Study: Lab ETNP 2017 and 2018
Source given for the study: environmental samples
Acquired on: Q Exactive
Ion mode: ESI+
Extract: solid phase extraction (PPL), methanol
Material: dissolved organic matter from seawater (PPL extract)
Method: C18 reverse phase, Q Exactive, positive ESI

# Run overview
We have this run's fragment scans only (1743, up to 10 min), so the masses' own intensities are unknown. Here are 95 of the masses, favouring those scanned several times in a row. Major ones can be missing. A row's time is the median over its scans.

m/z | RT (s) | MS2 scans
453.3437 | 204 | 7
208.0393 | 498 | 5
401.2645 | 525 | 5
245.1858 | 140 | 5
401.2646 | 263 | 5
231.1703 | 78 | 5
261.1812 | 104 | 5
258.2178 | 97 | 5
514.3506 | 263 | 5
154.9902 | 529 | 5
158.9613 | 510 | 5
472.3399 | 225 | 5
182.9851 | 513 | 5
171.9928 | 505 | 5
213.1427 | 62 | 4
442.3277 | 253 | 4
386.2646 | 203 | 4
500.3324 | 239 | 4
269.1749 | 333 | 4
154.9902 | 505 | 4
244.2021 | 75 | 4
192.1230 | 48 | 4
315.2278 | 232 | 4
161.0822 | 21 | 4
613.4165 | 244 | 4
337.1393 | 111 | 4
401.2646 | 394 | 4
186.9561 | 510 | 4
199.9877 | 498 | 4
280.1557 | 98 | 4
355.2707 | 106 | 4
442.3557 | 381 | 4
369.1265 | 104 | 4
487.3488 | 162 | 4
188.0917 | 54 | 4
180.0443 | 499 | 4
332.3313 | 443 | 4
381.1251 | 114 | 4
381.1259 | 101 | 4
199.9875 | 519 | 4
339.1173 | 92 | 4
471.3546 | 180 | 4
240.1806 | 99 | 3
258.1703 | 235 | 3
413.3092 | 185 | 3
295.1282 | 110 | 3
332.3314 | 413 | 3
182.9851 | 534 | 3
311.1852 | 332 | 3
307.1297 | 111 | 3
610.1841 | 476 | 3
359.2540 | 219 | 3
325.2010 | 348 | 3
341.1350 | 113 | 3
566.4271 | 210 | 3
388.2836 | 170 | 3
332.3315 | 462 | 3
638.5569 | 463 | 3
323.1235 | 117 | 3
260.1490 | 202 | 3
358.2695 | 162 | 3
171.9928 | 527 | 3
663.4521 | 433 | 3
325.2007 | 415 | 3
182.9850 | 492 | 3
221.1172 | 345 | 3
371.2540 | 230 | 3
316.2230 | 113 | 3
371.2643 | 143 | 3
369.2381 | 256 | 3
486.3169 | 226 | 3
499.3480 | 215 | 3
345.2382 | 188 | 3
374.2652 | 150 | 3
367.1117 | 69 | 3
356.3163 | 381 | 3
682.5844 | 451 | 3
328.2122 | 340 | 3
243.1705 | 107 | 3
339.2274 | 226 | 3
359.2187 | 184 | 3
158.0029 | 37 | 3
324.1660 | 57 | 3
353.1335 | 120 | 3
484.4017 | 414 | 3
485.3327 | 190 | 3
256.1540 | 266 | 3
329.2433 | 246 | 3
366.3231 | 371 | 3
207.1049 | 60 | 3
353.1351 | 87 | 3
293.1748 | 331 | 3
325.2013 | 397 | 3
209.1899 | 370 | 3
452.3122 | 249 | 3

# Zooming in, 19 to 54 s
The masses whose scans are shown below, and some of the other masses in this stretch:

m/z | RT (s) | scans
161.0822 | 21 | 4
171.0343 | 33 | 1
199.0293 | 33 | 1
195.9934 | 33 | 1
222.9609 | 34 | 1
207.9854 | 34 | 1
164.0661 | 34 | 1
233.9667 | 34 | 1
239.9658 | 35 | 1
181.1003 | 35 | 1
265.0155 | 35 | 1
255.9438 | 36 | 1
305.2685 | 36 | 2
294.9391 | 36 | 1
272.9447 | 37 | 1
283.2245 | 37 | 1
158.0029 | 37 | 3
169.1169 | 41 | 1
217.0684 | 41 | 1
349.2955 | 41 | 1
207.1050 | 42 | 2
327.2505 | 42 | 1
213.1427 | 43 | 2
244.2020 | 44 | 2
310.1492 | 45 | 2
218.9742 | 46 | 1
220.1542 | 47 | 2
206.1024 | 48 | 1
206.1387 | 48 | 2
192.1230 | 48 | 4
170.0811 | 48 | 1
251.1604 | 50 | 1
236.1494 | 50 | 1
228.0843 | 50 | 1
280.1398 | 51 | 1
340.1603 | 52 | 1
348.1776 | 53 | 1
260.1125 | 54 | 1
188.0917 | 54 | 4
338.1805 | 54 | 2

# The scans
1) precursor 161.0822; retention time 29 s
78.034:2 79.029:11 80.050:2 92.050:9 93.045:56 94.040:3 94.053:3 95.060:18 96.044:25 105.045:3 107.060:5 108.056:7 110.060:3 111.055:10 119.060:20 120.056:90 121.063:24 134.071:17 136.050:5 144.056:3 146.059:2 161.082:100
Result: The ion is C8H9N4+.
Fragment ions:
79.029: C4H3N2+
92.050: C6H6N+
93.045: C5H5N2+
95.060: C5H7N2+
107.060: C6H7N2+
108.056: C5H6N3+
119.060: C7H7N2+
120.056: C6H6N3+
121.063: C6H7N3+•
134.071: C7H8N3+
161.082: precursor

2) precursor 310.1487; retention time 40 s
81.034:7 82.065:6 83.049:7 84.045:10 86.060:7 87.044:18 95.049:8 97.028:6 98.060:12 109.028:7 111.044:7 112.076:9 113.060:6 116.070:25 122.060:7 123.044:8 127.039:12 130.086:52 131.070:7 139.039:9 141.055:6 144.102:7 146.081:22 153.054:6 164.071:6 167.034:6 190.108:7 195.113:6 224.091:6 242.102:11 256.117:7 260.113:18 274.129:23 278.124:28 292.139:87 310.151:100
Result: The ion is C12H24NO8+.
Fragment ions:
81.034: C5H5O+
82.065: C5H8N+
83.049: C5H7O+
84.045: C4H6NO+
86.060: C4H8NO+
87.044: C4H7O2+
95.049: C6H7O+
97.028: C5H5O2+
98.060: C5H8NO+
109.028: C6H5O2+
111.044: C6H7O2+
112.076: C6H10NO+
113.060: C6H9O2+
116.070: C5H10NO2+
122.060: C7H8NO+
123.044: C7H7O2+
127.039: C6H7O3+
130.086: C6H12NO2+
131.070: C6H11O3+
139.039: C7H7O3+
141.055: C7H9O3+
144.102: C7H14NO2+
146.081: C6H12NO3+
153.054: C8H9O3+
164.071: C9H10NO2+
167.034: C8H7O4+
190.108: C8H16NO4+
224.091: C11H14NO4+
242.102: C11H16NO5+
256.117: C12H18NO5+
260.113: C11H18NO6+
274.129: C12H20NO6+
278.124: C11H20NO7+
292.139: C12H22NO7+
310.151: precursor

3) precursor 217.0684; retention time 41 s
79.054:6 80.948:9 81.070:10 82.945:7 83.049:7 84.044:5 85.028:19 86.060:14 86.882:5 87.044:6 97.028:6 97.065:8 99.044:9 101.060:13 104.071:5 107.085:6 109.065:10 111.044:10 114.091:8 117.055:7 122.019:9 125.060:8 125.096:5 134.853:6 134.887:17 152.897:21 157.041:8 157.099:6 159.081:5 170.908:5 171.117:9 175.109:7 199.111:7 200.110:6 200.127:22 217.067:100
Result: Reads as inorganic or metal-containing ion. A better scan would help confirm this.

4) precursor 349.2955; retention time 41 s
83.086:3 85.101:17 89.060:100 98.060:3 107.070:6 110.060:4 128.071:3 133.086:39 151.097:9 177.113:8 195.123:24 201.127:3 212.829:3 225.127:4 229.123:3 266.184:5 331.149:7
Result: Likely formula C19H40O5 ([M+H]+, ion C19H41O5+). Class: Organooxygen compounds.
Fragment ions:
85.101: C6H13+
107.070: C4H11O3+
151.097: C6H15O4+
195.123: C8H19O5+

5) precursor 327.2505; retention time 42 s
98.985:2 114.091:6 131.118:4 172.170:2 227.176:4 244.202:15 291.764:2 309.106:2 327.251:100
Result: [M+Na]+ of C17H36O4; a weak lead is 2-[2-(2-undecoxyethoxy)ethoxy]ethanol, CCCCCCCCCCCOCCOCCOCCO or something close to it. Class: Organooxygen compounds. This ion alone may not settle the call.

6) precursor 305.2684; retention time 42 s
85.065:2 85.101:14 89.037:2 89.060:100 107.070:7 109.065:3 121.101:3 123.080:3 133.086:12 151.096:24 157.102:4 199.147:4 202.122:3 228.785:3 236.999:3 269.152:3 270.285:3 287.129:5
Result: [M+H]+ of C17H36O4; a weak lead is 2-[2-(2-undecoxyethoxy)ethoxy]ethanol, CCCCCCCCCCCOCCOCCOCCO or something close to it. Class: Organooxygen compounds.
Fragment ions:
85.101: C6H13+
107.070: C4H11O3+
151.096: C6H15O4+

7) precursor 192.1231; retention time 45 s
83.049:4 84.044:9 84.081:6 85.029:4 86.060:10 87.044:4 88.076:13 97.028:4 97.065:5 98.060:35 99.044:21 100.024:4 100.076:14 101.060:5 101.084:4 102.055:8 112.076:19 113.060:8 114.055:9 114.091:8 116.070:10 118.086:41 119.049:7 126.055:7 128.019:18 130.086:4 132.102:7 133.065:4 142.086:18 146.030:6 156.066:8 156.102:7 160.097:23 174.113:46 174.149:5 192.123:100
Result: Likely formula C8H17NO4 ([M+H]+, ion C8H18NO4+).
Fragment ions:
83.049: C5H7O+
84.044: C4H6NO+
84.081: C5H10N+
85.029: C4H5O2+
86.060: C4H8NO+
87.044: C4H7O2+
88.076: C4H10NO+
97.028: C5H5O2+
97.065: C6H9O+
98.060: C5H8NO+
99.044: C5H7O2+
100.076: C5H10NO+
101.060: C5H9O2+
102.055: C4H8NO2+
112.076: C6H10NO+
113.060: C6H9O2+
114.055: C5H8NO2+
114.091: C6H12NO+
116.070: C5H10NO2+
118.086: C5H12NO2+
126.055: C6H8NO2+
130.086: C6H12NO2+
132.102: C6H14NO2+
142.086: C7H12NO2+
156.102: C8H14NO2+
160.097: C7H14NO3+
174.113: C8H16NO3+
192.123: precursor

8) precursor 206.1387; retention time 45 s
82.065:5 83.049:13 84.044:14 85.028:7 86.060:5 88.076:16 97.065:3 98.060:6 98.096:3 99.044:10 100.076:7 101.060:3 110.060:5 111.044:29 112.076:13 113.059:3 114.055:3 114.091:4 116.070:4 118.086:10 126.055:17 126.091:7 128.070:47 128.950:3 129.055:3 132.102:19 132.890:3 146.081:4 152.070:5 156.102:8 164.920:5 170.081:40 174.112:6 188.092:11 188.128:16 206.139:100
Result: The ion is C9H20NO4+.
Fragment ions:
82.065: C5H8N+
83.049: C5H7O+
84.044: C4H6NO+
85.028: C4H5O2+
86.060: C4H8NO+
88.076: C4H10NO+
97.065: C6H9O+
98.060: C5H8NO+
98.096: C6H12N+
99.044: C5H7O2+
100.076: C5H10NO+
101.060: C5H9O2+
110.060: C6H8NO+
111.044: C6H7O2+
112.076: C6H10NO+
113.059: C6H9O2+
114.091: C6H12NO+
116.070: C5H10NO2+
118.086: C5H12NO2+
126.055: C6H8NO2+
126.091: C7H12NO+
128.070: C6H10NO2+
129.055: C6H9O3+
132.102: C6H14NO2+
146.081: C6H12NO3+
156.102: C8H14NO2+
174.112: C8H16NO3+
188.128: C9H18NO3+
206.139: precursor

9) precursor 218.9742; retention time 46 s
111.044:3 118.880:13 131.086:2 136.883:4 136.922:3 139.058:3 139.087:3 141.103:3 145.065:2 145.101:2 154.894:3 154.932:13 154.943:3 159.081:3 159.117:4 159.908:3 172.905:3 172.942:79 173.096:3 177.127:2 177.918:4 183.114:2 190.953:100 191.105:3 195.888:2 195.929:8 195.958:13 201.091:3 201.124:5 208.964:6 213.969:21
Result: Reads as inorganic or metal-containing ion.

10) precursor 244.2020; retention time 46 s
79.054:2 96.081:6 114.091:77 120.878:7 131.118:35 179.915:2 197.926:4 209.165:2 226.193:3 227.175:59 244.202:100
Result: The ion is C12H26N3O2+.
Fragment ions:
96.081: C6H10N+
114.091: C6H12NO+
131.118: C6H15N2O+
226.193: C12H24N3O+
227.175: C12H23N2O2+
244.202: precursor

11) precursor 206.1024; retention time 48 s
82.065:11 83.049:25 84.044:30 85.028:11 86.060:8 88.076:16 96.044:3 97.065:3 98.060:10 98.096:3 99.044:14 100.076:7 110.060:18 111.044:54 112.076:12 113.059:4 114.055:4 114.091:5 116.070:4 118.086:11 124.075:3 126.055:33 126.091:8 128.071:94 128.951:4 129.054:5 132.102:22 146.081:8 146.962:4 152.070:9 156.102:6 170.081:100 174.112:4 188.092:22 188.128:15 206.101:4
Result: Likely formula C8H15NO5 ([M+H]+, ion C8H16NO5+).
Fragment ions:
82.065: C5H8N+
83.049: C5H7O+
84.044: C4H6NO+
85.028: C4H5O2+
86.060: C4H8NO+
88.076: C4H10NO+
98.060: C5H8NO+
99.044: C5H7O2+
100.076: C5H10NO+
110.060: C6H8NO+
111.044: C6H7O2+
112.076: C6H10NO+
114.091: C6H12NO+
118.086: C5H12NO2+
126.055: C6H8NO2+
126.091: C7H12NO+
128.071: C6H10NO2+
129.054: C6H9O3+
132.102: C6H14NO2+
146.081: C6H12NO3+
152.070: C8H10NO2+
170.081: C8H12NO3+
188.092: C8H14NO4+
206.101: precursor

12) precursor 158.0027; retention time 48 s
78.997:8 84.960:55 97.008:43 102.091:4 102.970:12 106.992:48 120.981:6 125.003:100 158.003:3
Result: Likely calcium adduct ion: CaC6H4N3+.

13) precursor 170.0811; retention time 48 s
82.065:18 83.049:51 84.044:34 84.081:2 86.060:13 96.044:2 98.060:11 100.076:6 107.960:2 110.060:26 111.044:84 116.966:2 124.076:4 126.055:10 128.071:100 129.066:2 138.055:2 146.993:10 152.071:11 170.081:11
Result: Comes out with scan 11, and together they fit one molecule, C8H15NO5, as [M+H]+ there and [M+H-2H2O]+ here. So this ion is probably C8H12NO3+.
Fragment ions:
82.065: C5H8N+
83.049: C5H7O+
84.044: C4H6NO+
86.060: C4H8NO+
98.060: C5H8NO+
100.076: C5H10NO+
110.060: C6H8NO+
111.044: C6H7O2+
126.055: C6H8NO2+
128.071: C6H10NO2+
152.071: C8H10NO2+
170.081: precursor

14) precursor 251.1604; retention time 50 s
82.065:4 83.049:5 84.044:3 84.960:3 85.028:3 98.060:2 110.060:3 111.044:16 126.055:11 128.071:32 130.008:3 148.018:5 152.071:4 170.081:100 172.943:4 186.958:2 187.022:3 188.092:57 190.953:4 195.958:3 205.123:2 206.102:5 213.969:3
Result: Likely formula C10H19NO5 ([M+NH4]+, ion C10H23N2O5+).
Fragment ions:
83.049: C5H7O+
111.044: C6H7O2+
126.055: C6H8NO2+
128.071: C6H10NO2+
170.081: C8H12NO3+
188.092: C8H14NO4+
206.102: C8H16NO5+

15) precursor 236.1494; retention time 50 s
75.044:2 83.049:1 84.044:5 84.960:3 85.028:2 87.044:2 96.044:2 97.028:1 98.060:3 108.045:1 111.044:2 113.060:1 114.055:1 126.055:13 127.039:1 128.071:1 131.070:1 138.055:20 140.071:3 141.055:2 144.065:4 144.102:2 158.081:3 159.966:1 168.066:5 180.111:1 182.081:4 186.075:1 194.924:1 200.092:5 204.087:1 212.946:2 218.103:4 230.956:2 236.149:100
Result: Small ions: 144.102 C7H14NO2+, 87.044 C4H7O2+, 75.044 C3H7O2+.

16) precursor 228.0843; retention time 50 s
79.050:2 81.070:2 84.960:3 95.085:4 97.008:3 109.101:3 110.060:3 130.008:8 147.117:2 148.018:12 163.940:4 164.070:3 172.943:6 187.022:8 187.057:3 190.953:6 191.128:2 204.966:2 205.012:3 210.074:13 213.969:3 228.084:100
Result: Comes out with scan 11, and together they fit one molecule, C8H15NO5, as [M+H]+ there and [M+Na]+ here. The ion is then C8H15NNaO5+.

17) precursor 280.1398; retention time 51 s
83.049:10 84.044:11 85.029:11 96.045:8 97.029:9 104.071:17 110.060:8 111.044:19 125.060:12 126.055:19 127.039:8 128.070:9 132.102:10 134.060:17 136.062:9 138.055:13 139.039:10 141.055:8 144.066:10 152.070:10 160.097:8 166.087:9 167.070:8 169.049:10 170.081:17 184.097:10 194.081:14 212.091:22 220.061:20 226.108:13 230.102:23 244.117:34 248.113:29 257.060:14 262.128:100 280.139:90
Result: Likely formula C11H21NO7 ([M+H]+, ion C11H22NO7+).
Fragment ions:
83.049: C5H7O+
84.044: C4H6NO+
85.029: C4H5O2+
96.045: C5H6NO+
97.029: C5H5O2+
104.071: C4H10NO2+
110.060: C6H8NO+
111.044: C6H7O2+
125.060: C7H9O2+
126.055: C6H8NO2+
127.039: C6H7O3+
128.070: C6H10NO2+
132.102: C6H14NO2+
134.060: C8H8NO+
138.055: C7H8NO2+
139.039: C7H7O3+
141.055: C7H9O3+
144.066: C6H10NO3+
152.070: C8H10NO2+
160.097: C7H14NO3+
166.087: C9H12NO2+
167.070: C9H11O3+
169.049: C8H9O4+
170.081: C8H12NO3+
184.097: C9H14NO3+
194.081: C10H12NO3+
212.091: C10H14NO4+
226.108: C11H16NO4+
230.102: C10H16NO5+
244.117: C11H18NO5+
248.113: C10H18NO6+
262.128: C11H20NO6+
280.139: precursor

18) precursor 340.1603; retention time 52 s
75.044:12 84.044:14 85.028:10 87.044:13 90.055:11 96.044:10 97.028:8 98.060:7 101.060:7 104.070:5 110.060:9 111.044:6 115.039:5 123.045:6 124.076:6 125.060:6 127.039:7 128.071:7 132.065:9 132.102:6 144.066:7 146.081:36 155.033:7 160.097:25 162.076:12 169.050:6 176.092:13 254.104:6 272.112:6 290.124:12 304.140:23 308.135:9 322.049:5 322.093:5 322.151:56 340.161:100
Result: The ion is C13H26NO9+.
Fragment ions:
75.044: C3H7O2+
84.044: C4H6NO+
85.028: C4H5O2+
87.044: C4H7O2+
90.055: C3H8NO2+
96.044: C5H6NO+
97.028: C5H5O2+
98.060: C5H8NO+
101.060: C5H9O2+
104.070: C4H10NO2+
110.060: C6H8NO+
111.044: C6H7O2+
115.039: C5H7O3+
123.045: C7H7O2+
124.076: C7H10NO+
125.060: C7H9O2+
127.039: C6H7O3+
128.071: C6H10NO2+
132.065: C5H10NO3+
132.102: C6H14NO2+
144.066: C6H10NO3+
146.081: C6H12NO3+
155.033: C7H7O4+
160.097: C7H14NO3+
162.076: C6H12NO4+
169.050: C8H9O4+
176.092: C7H14NO4+
272.112: C12H18NO6+
290.124: C12H20NO7+
304.140: C13H22NO7+
308.135: C12H22NO8+
322.151: C13H24NO8+
340.161: precursor

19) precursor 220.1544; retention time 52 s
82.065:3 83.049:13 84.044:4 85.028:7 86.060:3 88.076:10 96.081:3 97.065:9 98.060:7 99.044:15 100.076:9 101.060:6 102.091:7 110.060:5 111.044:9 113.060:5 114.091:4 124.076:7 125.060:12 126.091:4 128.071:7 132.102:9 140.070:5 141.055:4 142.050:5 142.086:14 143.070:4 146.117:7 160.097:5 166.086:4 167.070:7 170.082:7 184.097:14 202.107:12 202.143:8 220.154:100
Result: Likely formula C10H21NO4 ([M+H]+, ion C10H22NO4+).
Fragment ions:
82.065: C5H8N+
83.049: C5H7O+
84.044: C4H6NO+
85.028: C4H5O2+
86.060: C4H8NO+
88.076: C4H10NO+
96.081: C6H10N+
97.065: C6H9O+
98.060: C5H8NO+
99.044: C5H7O2+
100.076: C5H10NO+
101.060: C5H9O2+
102.091: C5H12NO+
110.060: C6H8NO+
111.044: C6H7O2+
113.060: C6H9O2+
114.091: C6H12NO+
124.076: C7H10NO+
125.060: C7H9O2+
126.091: C7H12NO+
132.102: C6H14NO2+
140.070: C7H10NO2+
142.086: C7H12NO2+
143.070: C7H11O3+
146.117: C7H16NO2+
160.097: C7H14NO3+
202.143: C10H20NO3+
220.154: precursor

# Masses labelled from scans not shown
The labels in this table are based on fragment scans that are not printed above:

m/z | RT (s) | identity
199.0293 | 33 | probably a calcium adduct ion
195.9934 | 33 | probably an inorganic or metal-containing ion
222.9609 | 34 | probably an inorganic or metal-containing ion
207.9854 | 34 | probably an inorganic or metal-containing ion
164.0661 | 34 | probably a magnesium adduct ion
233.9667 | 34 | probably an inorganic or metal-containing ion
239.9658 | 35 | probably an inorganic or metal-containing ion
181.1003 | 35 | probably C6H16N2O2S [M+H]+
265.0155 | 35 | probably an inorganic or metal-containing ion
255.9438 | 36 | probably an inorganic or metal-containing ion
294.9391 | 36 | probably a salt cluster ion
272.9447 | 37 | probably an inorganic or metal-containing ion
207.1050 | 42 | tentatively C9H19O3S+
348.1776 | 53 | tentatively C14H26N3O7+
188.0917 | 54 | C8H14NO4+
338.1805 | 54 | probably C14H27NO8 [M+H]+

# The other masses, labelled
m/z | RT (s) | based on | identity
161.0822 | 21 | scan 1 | C8H9N4+
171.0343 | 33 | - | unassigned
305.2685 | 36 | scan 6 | tentatively 2-[2-(2-undecoxyethoxy)ethoxy]ethanol or an isomer, C17H36O4 [M+H]+, usually a lab contaminant
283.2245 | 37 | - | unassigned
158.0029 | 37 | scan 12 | probably a calcium adduct ion
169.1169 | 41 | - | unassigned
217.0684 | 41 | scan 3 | probably an inorganic or metal-containing ion
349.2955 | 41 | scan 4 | probably C19H40O5 [M+H]+
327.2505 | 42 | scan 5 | tentatively 2-[2-(2-undecoxyethoxy)ethoxy]ethanol or an isomer, C17H36O4 [M+Na]+, usually a lab contaminant
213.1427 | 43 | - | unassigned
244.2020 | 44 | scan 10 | C12H26N3O2+
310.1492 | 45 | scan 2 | C12H24NO8+
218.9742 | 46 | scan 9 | probably an inorganic or metal-containing ion
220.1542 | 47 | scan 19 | probably C10H21NO4 [M+H]+
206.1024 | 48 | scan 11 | probably C8H15NO5 [M+H]+
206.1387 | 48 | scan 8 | C9H20NO4+
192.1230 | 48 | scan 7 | probably C8H17NO4 [M+H]+
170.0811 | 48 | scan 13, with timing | probably [M+H-2H2O]+ of the molecule that gives 206.1024 (C8H15NO5)
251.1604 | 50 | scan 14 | probably C10H19NO5 [M+NH4]+
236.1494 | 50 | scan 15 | unassigned
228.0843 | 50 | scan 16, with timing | probably [M+Na]+ of the molecule that gives 206.1024 (C8H15NO5)
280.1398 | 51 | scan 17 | probably C11H21NO7 [M+H]+
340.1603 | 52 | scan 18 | C13H26NO9+
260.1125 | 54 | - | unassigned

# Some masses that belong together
- At 48 s, 3 masses probably come from one molecule, C8H15NO5: 206.1024 [M+H]+, 228.0843 [M+Na]+ and 170.0811 [M+H-2H2O]+.